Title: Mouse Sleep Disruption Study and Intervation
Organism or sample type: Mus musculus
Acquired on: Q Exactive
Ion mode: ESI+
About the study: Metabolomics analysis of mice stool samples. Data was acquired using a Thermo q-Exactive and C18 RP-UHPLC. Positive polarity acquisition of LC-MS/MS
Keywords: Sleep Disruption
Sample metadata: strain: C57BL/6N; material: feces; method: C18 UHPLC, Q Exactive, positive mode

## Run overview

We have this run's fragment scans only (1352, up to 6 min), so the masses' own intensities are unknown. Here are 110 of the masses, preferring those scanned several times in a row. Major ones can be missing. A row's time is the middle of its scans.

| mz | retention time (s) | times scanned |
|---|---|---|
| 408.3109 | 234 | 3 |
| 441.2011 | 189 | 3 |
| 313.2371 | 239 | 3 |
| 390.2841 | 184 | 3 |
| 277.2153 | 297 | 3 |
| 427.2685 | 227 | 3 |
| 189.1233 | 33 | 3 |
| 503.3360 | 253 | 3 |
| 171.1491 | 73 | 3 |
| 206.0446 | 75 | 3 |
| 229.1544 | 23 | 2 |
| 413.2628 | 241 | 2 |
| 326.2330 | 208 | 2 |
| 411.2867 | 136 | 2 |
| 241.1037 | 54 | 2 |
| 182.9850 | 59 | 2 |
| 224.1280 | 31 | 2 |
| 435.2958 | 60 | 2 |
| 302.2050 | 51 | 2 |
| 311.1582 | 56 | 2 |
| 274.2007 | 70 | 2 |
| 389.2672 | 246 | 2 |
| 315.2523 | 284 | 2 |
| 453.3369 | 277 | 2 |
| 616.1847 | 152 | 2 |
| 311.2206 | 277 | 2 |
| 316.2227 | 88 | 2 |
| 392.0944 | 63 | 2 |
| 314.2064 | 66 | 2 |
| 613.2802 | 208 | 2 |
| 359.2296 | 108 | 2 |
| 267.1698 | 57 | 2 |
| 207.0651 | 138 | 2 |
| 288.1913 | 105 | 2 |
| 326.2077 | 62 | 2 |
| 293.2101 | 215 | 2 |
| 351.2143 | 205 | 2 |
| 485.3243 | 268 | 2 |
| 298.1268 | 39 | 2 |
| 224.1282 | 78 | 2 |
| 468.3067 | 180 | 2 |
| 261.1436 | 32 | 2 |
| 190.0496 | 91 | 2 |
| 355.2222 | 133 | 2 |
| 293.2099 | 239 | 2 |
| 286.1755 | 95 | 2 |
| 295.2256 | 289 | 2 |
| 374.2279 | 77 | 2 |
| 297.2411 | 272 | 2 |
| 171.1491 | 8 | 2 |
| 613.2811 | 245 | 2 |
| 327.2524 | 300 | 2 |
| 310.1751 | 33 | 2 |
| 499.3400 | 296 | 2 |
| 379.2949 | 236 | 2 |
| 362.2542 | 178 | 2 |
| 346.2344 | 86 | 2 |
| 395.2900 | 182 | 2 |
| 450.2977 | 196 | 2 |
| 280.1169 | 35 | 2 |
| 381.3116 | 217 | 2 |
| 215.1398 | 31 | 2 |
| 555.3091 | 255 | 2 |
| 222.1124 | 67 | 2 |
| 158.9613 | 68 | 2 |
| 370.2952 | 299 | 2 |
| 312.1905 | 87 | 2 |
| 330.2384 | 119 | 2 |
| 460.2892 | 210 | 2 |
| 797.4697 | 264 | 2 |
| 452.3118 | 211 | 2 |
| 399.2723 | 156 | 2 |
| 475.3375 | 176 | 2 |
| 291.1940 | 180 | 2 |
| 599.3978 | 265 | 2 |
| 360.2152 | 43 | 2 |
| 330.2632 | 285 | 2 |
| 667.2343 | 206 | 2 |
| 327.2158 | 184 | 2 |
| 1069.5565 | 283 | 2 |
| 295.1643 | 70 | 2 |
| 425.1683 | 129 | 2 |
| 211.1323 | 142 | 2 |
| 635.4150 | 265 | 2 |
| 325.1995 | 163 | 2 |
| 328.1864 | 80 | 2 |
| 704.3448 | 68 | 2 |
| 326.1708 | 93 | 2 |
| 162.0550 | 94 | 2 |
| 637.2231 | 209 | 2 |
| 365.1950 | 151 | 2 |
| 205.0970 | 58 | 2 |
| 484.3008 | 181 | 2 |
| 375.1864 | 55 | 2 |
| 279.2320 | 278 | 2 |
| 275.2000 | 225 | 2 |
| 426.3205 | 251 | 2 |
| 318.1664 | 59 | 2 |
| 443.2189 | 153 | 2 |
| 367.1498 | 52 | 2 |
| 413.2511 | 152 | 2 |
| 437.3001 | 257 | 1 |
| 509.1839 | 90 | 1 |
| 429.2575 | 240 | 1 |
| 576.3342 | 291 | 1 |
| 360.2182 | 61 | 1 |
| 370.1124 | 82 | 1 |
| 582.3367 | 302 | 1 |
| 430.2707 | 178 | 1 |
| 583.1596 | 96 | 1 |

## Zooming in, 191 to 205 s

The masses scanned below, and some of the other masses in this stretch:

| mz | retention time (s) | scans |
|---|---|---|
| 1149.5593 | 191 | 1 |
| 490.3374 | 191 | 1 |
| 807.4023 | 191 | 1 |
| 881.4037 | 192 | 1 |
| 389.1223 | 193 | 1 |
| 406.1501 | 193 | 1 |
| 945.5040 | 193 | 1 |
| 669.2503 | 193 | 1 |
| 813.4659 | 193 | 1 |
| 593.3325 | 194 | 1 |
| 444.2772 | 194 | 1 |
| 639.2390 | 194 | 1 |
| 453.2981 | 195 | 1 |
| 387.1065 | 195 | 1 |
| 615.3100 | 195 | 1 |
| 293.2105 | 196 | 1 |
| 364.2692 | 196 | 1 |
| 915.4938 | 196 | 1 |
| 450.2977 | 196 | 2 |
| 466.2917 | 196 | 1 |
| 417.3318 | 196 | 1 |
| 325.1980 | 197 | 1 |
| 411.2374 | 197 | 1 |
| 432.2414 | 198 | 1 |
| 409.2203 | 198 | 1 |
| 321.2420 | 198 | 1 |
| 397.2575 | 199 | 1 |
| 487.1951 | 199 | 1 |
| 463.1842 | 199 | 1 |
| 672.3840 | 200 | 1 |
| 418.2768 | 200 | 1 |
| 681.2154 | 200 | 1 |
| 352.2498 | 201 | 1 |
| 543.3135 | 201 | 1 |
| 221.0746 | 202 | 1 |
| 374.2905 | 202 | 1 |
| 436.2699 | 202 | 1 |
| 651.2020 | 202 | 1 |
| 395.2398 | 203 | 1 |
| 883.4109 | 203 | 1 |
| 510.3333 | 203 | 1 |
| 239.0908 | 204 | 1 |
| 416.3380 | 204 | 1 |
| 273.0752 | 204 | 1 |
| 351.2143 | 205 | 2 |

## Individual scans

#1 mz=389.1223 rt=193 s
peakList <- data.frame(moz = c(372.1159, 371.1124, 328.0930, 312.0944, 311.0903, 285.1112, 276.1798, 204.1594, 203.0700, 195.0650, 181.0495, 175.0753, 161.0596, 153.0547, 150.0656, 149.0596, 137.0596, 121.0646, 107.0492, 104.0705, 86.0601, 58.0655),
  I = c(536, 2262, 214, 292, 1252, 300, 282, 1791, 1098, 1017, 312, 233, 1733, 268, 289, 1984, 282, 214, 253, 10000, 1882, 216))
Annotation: Best ion formula, uncertain: C20H21O8+. Much of the strong signal is not assigned to this ion.

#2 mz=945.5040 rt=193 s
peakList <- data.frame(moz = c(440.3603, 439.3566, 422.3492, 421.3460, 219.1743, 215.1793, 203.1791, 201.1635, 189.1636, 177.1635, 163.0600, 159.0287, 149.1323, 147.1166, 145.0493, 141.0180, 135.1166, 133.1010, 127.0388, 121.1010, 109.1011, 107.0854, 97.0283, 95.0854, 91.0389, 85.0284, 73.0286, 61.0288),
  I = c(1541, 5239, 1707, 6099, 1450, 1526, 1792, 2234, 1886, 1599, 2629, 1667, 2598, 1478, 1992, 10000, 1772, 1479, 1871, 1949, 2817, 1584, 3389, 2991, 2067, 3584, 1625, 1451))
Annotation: C47H77O19+; most likely C47H76O19 as [M+H]+. No structure assigned.
Peak assignments: 61.0288 = C2H5O2+; 73.0286 = C3H5O2+; 85.0284 = C4H5O2+; 91.0389 = C3H7O3+; 95.0854 = C7H11+; 97.0283 = C5H5O2+; 107.0854 = C8H11+; 109.1011 = C8H13+; 121.1010 = C9H13+; 127.0388 = C6H7O3+; 133.1010 = C10H13+; 135.1166 = C10H15+; 141.0180 = C6H5O4+; 145.0493 = C6H9O4+; 147.1166 = C11H15+; 149.1323 = C11H17+; 159.0287 = C6H7O5+; 163.0600 = C6H11O5+; 177.1635 = C13H21+; 189.1636 = C14H21+; 201.1635 = C15H21+; 203.1791 = C15H23+; 215.1793 = C16H23+; 219.1743 = C15H23O+; 421.3460 = C30H45O+; 439.3566 = C30H47O2+
Chance of each structure for C47H76O19 [M+H]+: Kudzusaponin SA2, CC1(C)CC2C3=CCC4C5(C)CCC(OC6OC(C(=O)O)C(O)C(O)C6OC6OC(CO)C(O)C(O)C6O)C(C)(CO)C5CCC4(C)C3(C)CCC2(C)C(OC2OCC(O)C(O)C2O)C1O (0.15); not listed (0.85)

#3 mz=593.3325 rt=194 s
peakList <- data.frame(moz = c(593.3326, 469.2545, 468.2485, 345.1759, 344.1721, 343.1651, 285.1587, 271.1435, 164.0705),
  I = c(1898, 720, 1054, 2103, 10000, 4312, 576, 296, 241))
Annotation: C33H45N4O6+; most likely C33H44N4O6 as [M+H]+. No structure assigned. Likely class: Tetrapyrroles and derivatives.
Peak assignments: 285.1587 = C17H21N2O2+; 343.1651 = C19H23N2O4+; 344.1721 = C19H24N2O4+•; 468.2485 = C26H34N3O5+; 593.3326 = precursor
Chance of each structure for C33H44N4O6 [M+H]+: CCC1=C(C)C(Cc2[nH]c(C=C3N=C(CC4NC(=O)C(C)C4CC)C(C)=C3CCC(=O)O)c(CCC(=O)O)c2C)NC1=O (in silico) (0.16); not listed (0.84)

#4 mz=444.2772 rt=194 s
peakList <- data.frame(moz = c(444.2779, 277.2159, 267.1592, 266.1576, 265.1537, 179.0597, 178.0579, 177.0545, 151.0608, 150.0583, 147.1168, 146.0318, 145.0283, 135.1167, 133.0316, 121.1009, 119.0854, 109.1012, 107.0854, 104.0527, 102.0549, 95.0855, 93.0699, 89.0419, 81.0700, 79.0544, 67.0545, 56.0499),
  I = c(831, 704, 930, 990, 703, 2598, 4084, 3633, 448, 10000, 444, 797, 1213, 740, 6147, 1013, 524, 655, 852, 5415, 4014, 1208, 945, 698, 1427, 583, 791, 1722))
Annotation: Fragments with one fitting formula: 135.1167 C10H15+, 121.1009 C9H13+, 119.0854 C9H11+, 109.1012 C8H13+, 107.0854 C8H11+, 102.0549 C4H8NO2+, 95.0855 C7H11+, 93.0699 C7H9+, 81.0700 C6H9+, 79.0544 C6H7+, 67.0545 C5H7+, 56.0499 C3H6N+. Formula candidates: C23H42NO5S+, score 0.41.

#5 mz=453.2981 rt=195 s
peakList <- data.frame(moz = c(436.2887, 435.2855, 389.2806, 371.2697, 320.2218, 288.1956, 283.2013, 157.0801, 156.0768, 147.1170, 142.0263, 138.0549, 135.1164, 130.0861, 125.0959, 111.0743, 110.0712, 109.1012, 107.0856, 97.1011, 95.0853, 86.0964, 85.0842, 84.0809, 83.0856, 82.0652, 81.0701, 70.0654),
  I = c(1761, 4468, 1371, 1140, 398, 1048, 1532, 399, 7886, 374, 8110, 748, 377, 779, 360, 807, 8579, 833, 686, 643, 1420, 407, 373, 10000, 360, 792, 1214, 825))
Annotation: Mass differences fit CH2O2 + H2O to 389.2806. Fragments with one fitting formula: 109.1012 C8H13+, 107.0856 C8H11+, 97.1011 C7H13+, 95.0853 C7H11+, 84.0809 C5H10N+, 82.0652 C5H8N+, 81.0701 C6H9+, 70.0654 C4H8N+. Possible markers: 84.0809 (lysine or pipecolate immonium).

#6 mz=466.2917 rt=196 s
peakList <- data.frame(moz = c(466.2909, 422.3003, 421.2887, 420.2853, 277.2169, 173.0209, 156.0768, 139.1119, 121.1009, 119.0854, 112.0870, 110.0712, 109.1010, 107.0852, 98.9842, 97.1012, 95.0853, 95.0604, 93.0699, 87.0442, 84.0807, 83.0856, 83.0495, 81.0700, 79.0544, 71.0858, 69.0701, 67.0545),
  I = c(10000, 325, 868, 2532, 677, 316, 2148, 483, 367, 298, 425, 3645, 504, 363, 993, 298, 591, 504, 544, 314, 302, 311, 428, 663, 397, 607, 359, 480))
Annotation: Best ion formula, uncertain: C24H40N3O6+.
Peak assignments: 67.0545 = C5H7+; 69.0701 = C5H9+; 71.0858 = C5H11+; 79.0544 = C6H7+; 81.0700 = C6H9+; 83.0495 = C5H7O+; 83.0856 = C6H11+; 84.0807 = C5H10N+; 87.0442 = C4H7O2+; 93.0699 = C7H9+; 95.0604 = C5H7N2+; 95.0853 = C7H11+; 97.1012 = C7H13+; 107.0852 = C8H11+; 109.1010 = C8H13+; 110.0712 = C5H8N3+; 112.0870 = C5H10N3+; 119.0854 = C9H11+; 121.1009 = C9H13+; 139.1119 = C9H15O+; 156.0768 = C6H10N3O2+; 277.2169 = C18H29O2+; 420.2853 = C23H38N3O4+; 422.3003 = C23H40N3O4+; 466.2909 = precursor

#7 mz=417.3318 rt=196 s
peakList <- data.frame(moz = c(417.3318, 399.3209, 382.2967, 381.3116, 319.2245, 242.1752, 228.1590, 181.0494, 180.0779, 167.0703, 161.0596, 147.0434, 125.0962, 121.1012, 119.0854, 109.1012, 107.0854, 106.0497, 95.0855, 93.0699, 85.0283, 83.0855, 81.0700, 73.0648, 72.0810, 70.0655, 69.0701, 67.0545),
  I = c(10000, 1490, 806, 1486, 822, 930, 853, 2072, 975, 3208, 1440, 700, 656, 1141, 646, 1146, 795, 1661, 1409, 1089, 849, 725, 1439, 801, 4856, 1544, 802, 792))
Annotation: Best ion formula, uncertain: C22H45N2O5+.
Peak assignments: 67.0545 = C5H7+; 69.0701 = C5H9+; 70.0655 = C4H8N+; 72.0810 = C4H10N+; 73.0648 = C4H9O+; 81.0700 = C6H9+; 83.0855 = C6H11+; 85.0283 = C4H5O2+; 93.0699 = C7H9+; 95.0855 = C7H11+; 106.0497 = C3H8NO3+; 107.0854 = C8H11+; 109.1012 = C8H13+; 119.0854 = C9H11+; 121.1012 = C9H13+; 125.0962 = C8H13O+; 147.0434 = C9H7O2+; 161.0596 = C10H9O2+; 167.0703 = C9H11O3+; 180.0779 = C10H12O3+•; 181.0494 = C9H9O4+; 228.1590 = C12H22NO3+; 242.1752 = C13H24NO3+; 381.3116 = C22H41N2O3+; 382.2967 = C22H40NO4+; 399.3209 = C22H43N2O4+; 417.3318 = precursor

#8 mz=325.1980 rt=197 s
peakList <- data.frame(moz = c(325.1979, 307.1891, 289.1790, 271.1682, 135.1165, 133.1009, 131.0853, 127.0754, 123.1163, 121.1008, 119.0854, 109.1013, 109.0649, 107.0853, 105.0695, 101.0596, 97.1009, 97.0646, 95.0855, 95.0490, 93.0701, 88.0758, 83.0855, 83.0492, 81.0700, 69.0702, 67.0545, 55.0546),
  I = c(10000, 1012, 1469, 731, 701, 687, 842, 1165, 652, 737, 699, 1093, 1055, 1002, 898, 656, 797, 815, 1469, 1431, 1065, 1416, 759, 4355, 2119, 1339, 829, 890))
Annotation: Mass differences fit H2O to 307.1891. Fragments with one fitting formula: 135.1165 C10H15+, 133.1009 C10H13+, 131.0853 C10H11+, 127.0754 C7H11O2+, 123.1163 C9H15+, 121.1008 C9H13+, 119.0854 C9H11+, 109.1013 C8H13+, 109.0649 C7H9O+, 107.0853 C8H11+, 105.0695 C8H9+, 97.1009 C7H13+, 95.0855 C7H11+, 93.0701 C7H9+, 88.0758 C4H10NO+, 83.0855 C6H11+, 81.0700 C6H9+, 69.0702 C5H9+, 67.0545 C5H7+, 55.0546 C4H7+.

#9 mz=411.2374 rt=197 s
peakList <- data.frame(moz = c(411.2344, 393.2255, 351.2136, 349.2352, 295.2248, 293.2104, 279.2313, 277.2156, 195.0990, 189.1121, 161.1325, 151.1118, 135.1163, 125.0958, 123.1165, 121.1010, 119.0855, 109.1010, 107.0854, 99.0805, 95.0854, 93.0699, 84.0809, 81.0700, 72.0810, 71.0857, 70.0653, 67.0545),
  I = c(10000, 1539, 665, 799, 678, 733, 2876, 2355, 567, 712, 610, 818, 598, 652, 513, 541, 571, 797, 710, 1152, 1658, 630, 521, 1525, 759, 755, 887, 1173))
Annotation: Fragments with one fitting formula: 161.1325 C12H17+, 151.1118 C10H15O+, 135.1163 C10H15+, 123.1165 C9H15+, 121.1010 C9H13+, 119.0855 C9H11+, 109.1010 C8H13+, 107.0854 C8H11+, 95.0854 C7H11+, 93.0699 C7H9+, 84.0809 C5H10N+, 81.0700 C6H9+, 72.0810 C4H10N+, 71.0857 C5H11+, 70.0653 C4H8N+, 67.0545 C5H7+. Possible markers: 84.0809 (lysine or pipecolate immonium), 70.0653 (proline immonium).

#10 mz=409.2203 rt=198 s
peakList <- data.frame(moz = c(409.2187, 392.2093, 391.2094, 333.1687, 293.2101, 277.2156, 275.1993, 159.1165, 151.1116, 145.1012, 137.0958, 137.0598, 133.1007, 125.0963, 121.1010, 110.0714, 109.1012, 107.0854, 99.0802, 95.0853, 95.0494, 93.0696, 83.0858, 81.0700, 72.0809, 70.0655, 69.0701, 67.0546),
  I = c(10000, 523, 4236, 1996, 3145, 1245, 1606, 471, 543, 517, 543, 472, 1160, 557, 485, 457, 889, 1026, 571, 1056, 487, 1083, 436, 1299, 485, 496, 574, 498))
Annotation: Mass differences fit H2O to 391.2094. Fragments with one fitting formula: 159.1165 C12H15+, 145.1012 C11H13+, 133.1007 C10H13+, 125.0963 C8H13O+, 121.1010 C9H13+, 109.1012 C8H13+, 107.0854 C8H11+, 95.0853 C7H11+, 95.0494 C6H7O+, 93.0696 C7H9+, 83.0858 C6H11+, 81.0700 C6H9+, 72.0809 C4H10N+, 70.0655 C4H8N+, 69.0701 C5H9+, 67.0546 C5H7+.

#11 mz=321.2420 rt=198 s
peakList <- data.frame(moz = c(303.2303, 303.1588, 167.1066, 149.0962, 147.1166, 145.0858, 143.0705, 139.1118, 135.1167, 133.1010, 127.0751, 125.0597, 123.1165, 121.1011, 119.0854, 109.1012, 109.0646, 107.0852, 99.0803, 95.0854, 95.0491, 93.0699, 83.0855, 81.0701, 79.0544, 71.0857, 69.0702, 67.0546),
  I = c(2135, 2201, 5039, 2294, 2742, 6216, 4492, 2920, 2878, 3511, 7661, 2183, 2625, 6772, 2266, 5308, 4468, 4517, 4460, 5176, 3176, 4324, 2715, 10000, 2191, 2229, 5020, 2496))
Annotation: Fragments with one fitting formula: 149.0962 C10H13O+, 147.1166 C11H15+, 143.0705 C7H11O3+, 135.1167 C10H15+, 133.1010 C10H13+, 123.1165 C9H15+, 121.1011 C9H13+, 119.0854 C9H11+, 109.1012 C8H13+, 107.0852 C8H11+, 95.0854 C7H11+, 93.0699 C7H9+, 83.0855 C6H11+, 81.0701 C6H9+, 79.0544 C6H7+, 71.0857 C5H11+, 69.0702 C5H9+, 67.0546 C5H7+.

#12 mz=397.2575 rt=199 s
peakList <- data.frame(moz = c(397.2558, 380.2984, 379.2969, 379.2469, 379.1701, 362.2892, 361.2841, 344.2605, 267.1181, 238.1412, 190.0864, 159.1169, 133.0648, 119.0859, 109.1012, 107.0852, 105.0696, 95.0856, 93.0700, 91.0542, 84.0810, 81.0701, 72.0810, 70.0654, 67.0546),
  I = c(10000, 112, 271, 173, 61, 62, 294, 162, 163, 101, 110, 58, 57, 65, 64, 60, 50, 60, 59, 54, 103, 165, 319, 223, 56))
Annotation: Mass differences fit H2O to 379.2469. Fragments with one fitting formula: 159.1169 C12H15+, 119.0859 C9H11+, 109.1012 C8H13+, 107.0852 C8H11+, 105.0696 C8H9+, 95.0856 C7H11+, 93.0700 C7H9+, 91.0542 C7H7+, 84.0810 C5H10N+, 81.0701 C6H9+, 72.0810 C4H10N+, 70.0654 C4H8N+, 67.0546 C5H7+. Possible markers: 91.0542 (benzyl or tropylium), 84.0810 (lysine or pipecolate immonium), 70.0654 (proline immonium).

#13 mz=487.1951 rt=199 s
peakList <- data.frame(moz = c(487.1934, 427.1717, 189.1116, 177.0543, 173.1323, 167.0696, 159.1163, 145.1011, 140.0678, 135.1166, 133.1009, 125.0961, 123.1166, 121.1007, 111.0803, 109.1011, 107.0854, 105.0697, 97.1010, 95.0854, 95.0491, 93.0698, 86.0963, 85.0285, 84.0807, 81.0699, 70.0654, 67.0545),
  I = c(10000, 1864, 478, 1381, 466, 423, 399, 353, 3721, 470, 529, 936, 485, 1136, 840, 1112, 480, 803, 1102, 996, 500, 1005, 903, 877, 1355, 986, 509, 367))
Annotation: Fragments with one fitting formula: 173.1323 C13H17+, 159.1163 C12H15+, 145.1011 C11H13+, 135.1166 C10H15+, 133.1009 C10H13+, 123.1166 C9H15+, 121.1007 C9H13+, 109.1011 C8H13+, 107.0854 C8H11+, 105.0697 C8H9+, 97.1010 C7H13+, 95.0854 C7H11+, 93.0698 C7H9+, 86.0963 C5H12N+, 85.0285 C4H5O2+, 84.0807 C5H10N+, 81.0699 C6H9+, 70.0654 C4H8N+, 67.0545 C5H7+. Possible markers: 86.0963 (leucine or isoleucine immonium), 84.0807 (lysine or pipecolate immonium).

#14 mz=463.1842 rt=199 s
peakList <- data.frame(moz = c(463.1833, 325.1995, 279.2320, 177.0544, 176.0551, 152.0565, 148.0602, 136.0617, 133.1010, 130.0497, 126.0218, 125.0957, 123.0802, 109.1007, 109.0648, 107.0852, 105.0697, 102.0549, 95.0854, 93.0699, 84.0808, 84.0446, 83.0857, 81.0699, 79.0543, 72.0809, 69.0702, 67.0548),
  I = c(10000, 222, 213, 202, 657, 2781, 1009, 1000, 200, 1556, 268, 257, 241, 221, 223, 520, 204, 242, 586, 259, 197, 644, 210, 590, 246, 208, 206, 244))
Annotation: [M+Na]+ of C24H28N2O6; a weak lead is Diferuloyl putrescine, COc1cc(C=CC(=O)NCCCCNC(=O)C=Cc2ccc(O)c(OC)c2)ccc1O or something close to it. This ion alone may not settle the call.
Peak assignments: 67.0548 = C5H7+; 69.0702 = C5H9+; 72.0809 = C4H10N+; 79.0543 = C6H7+; 81.0699 = C6H9+; 83.0857 = C6H11+; 84.0446 = C4H6NO+; 84.0808 = C5H10N+; 93.0699 = C7H9+; 95.0854 = C7H11+; 102.0549 = C4H8NO2+; 105.0697 = C8H9+; 107.0852 = C8H11+; 109.0648 = C7H9O+; 109.1007 = C8H13+; 123.0802 = C8H11O+; 125.0957 = C8H13O+; 130.0497 = C5H8NO3+; 133.1010 = C10H13+; 148.0602 = C5H10NO4+; 176.0551 = C6H10NO5+; 177.0544 = C10H9O3+; 463.1833 = precursor

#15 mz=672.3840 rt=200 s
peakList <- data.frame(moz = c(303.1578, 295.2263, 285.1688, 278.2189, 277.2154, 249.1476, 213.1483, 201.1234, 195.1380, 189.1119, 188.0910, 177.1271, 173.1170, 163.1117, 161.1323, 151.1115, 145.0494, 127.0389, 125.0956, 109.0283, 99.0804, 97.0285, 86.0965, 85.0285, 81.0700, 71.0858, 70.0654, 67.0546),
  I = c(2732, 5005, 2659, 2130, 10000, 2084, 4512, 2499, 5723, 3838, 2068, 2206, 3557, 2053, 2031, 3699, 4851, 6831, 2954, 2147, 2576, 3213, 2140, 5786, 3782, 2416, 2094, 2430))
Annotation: Fragments with one fitting formula: 161.1323 C12H17+, 97.0285 C5H5O2+, 86.0965 C5H12N+, 85.0285 C4H5O2+, 81.0700 C6H9+, 71.0858 C5H11+, 70.0654 C4H8N+, 67.0546 C5H7+. Possible markers: 86.0965 (leucine or isoleucine immonium), 70.0654 (proline immonium).

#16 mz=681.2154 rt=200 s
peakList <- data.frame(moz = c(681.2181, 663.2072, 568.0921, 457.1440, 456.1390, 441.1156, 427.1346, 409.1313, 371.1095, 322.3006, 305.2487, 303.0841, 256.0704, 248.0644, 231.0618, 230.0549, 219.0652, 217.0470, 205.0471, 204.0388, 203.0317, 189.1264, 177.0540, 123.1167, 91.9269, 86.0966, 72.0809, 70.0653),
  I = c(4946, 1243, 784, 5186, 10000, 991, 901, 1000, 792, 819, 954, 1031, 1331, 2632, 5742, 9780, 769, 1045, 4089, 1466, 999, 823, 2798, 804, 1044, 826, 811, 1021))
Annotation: Mass differences fit H2O to 663.2072. Fragments with one fitting formula: 123.1167 C9H15+, 86.0966 C5H12N+, 72.0809 C4H10N+, 70.0653 C4H8N+.

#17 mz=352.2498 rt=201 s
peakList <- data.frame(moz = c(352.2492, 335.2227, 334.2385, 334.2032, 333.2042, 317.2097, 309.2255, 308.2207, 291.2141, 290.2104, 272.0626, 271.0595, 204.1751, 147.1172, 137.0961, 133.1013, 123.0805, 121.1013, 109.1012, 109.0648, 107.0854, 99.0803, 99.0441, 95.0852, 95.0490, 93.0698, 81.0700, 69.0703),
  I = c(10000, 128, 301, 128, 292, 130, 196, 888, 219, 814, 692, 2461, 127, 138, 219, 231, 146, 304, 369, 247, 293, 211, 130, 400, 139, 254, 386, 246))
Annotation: Best ion formula, uncertain: C20H34NO4+. A better scan would help confirm this.
Peak assignments: 69.0703 = C5H9+; 81.0700 = C6H9+; 93.0698 = C7H9+; 95.0490 = C6H7O+; 95.0852 = C7H11+; 99.0441 = C5H7O2+; 99.0803 = C6H11O+; 107.0854 = C8H11+; 109.0648 = C7H9O+; 109.1012 = C8H13+; 121.1013 = C9H13+; 123.0805 = C8H11O+; 133.1013 = C10H13+; 137.0961 = C9H13O+; 147.1172 = C11H15+; 204.1751 = C14H22N+; 290.2104 = C18H28NO2+; 308.2207 = C18H30NO3+; 317.2097 = C20H29O3+; 334.2385 = C20H32NO3+; 335.2227 = C20H31O4+; 352.2492 = precursor

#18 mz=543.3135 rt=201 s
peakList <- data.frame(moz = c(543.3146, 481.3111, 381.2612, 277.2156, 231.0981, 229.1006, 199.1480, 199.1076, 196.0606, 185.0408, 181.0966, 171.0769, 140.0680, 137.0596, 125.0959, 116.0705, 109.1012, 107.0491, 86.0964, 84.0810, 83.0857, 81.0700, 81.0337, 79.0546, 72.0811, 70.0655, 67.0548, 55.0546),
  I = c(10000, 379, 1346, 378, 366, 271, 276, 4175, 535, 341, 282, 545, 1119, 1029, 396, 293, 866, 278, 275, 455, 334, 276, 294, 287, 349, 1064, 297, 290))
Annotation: Mass differences fit C6H10O5 to 381.2612. Fragments with one fitting formula: 116.0705 C5H10NO2+, 109.1012 C8H13+, 86.0964 C5H12N+, 84.0810 C5H10N+, 83.0857 C6H11+, 81.0700 C6H9+, 81.0337 C5H5O+, 79.0546 C6H7+, 72.0811 C4H10N+, 70.0655 C4H8N+, 67.0548 C5H7+, 55.0546 C4H7+. Possible markers: 70.0655 (proline immonium).

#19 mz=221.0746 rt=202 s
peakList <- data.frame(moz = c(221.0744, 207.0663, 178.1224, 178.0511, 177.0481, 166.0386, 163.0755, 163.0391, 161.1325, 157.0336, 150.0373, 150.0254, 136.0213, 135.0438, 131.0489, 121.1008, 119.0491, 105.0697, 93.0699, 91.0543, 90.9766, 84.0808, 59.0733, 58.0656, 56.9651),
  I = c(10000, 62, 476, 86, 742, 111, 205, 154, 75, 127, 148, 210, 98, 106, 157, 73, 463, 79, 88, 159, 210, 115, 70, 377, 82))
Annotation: Fragments with one fitting formula: 121.1008 C9H13+, 105.0697 C8H9+, 93.0699 C7H9+, 91.0543 C7H7+. Possible markers: 91.0543 (benzyl or tropylium).

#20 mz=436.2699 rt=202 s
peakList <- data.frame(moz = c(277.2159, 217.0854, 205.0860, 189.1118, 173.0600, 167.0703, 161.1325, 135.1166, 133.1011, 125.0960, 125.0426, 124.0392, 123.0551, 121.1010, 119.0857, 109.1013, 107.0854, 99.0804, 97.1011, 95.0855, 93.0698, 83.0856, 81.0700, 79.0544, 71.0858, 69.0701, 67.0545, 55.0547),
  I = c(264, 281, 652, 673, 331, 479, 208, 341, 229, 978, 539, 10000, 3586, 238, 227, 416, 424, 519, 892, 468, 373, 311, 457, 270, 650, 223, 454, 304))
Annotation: Fragments with one fitting formula: 97.1011 C7H13+, 71.0858 C5H11+.

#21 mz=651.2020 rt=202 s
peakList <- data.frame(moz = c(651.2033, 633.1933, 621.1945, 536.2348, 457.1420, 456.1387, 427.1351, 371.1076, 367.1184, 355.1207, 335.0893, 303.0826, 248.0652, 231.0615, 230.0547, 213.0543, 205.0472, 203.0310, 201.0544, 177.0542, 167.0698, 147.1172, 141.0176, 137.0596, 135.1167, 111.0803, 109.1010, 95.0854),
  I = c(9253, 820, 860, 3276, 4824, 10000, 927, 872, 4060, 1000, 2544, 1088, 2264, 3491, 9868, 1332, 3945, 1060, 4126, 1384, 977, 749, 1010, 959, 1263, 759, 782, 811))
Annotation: Best ion formula, uncertain: C32H36NaO13+. This ion alone may not settle the call.
Peak assignments: 95.0854 = C7H11+; 109.1010 = C8H13+; 111.0803 = C7H11O+; 135.1167 = C10H15+; 137.0596 = C8H9O2+; 141.0176 = C6H5O4+; 147.1172 = C11H15+; 167.0698 = C9H11O3+; 177.0542 = C10H9O3+; 201.0544 = C12H9O3+; 203.0310 = C9H8NaO4+; 205.0472 = C9H10NaO4+; 213.0543 = C13H9O3+; 230.0547 = C11H11NaO4+•; 231.0615 = C11H12NaO4+; 248.0652 = C11H13NaO5+•; 303.0826 = C14H16NaO6+; 355.1207 = C11H24NaO11+; 367.1184 = C21H19O6+; 371.1076 = C18H20NaO7+; 427.1351 = C21H24NaO8+; 621.1945 = C31H34NaO12+; 633.1933 = C32H34NaO12+; 651.2033 = precursor

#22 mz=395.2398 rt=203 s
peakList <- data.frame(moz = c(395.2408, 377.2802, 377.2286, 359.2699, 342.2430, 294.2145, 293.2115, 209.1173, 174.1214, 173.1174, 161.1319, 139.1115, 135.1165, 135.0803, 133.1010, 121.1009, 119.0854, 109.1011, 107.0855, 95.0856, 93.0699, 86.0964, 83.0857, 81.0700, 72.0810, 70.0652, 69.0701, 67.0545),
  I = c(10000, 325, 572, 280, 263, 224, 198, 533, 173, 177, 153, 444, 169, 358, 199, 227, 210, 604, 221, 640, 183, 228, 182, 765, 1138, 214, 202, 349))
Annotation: Mass differences fit H2O to 377.2286. Fragments with one fitting formula: 173.1174 C9H17O3+, 161.1319 C12H17+, 135.1165 C10H15+, 133.1010 C10H13+, 121.1009 C9H13+, 119.0854 C9H11+, 109.1011 C8H13+, 107.0855 C8H11+, 95.0856 C7H11+, 93.0699 C7H9+, 86.0964 C5H12N+, 83.0857 C6H11+, 81.0700 C6H9+, 72.0810 C4H10N+, 70.0652 C4H8N+, 69.0701 C5H9+, 67.0545 C5H7+. Possible markers: 86.0964 (leucine or isoleucine immonium), 70.0652 (proline immonium). Formula candidates: C17H35N2O8+, score 0.15.

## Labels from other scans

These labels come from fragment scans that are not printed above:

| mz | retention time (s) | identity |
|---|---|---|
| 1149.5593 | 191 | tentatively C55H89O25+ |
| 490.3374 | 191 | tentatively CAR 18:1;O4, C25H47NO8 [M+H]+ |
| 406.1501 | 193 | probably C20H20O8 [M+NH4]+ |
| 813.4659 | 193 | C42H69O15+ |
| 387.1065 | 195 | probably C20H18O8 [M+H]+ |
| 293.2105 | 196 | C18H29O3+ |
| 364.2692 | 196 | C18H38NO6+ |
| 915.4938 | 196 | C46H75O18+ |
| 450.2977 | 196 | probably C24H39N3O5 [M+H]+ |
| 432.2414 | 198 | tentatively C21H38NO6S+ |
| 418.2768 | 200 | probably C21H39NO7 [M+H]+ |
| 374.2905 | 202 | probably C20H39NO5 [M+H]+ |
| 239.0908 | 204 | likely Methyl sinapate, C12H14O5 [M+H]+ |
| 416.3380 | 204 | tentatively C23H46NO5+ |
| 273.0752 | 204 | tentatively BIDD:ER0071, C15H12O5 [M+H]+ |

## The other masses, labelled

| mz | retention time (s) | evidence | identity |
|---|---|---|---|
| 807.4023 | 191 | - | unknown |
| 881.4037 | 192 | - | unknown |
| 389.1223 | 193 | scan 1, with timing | probably [M+H]+ of the molecule that gives 406.1501 (C20H20O8) |
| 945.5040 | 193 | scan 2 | probably C47H76O19 [M+H]+ |
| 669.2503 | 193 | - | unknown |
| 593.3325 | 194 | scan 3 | probably C33H44N4O6 [M+H]+ |
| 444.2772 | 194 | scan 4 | unknown |
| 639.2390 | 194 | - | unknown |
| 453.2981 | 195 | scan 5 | unknown |
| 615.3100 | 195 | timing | probably [M+Na]+ of the molecule that gives 593.3325 (C33H44N4O6) |
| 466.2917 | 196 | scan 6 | tentatively C24H40N3O6+ |
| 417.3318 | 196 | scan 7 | tentatively C22H45N2O5+ |
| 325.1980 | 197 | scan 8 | unknown |
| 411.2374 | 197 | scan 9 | unknown |
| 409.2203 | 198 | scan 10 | unknown |
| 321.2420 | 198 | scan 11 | unknown |
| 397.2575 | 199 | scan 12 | unknown |
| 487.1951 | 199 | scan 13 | unknown |
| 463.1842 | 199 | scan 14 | tentatively Diferuloyl putrescine or an isomer, C24H28N2O6 [M+Na]+ |
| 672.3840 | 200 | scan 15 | unknown |
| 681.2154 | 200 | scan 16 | unknown |
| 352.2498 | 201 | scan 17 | tentatively C20H34NO4+ |
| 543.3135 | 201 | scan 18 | unknown |
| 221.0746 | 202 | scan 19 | unknown |
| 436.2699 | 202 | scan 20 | unknown |
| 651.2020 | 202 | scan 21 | tentatively C32H36NaO13+ |
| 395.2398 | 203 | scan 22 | unknown |
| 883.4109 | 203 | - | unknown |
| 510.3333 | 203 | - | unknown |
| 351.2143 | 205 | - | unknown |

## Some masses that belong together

- At 193 s, 2 masses probably come from one molecule, C20H20O8: 406.1501 [M+NH4]+ and 389.1223 [M+H]+.
- At 194 s, 2 masses probably come from one molecule, C33H44N4O6: 593.3325 [M+H]+ and 615.3100 [M+Na]+.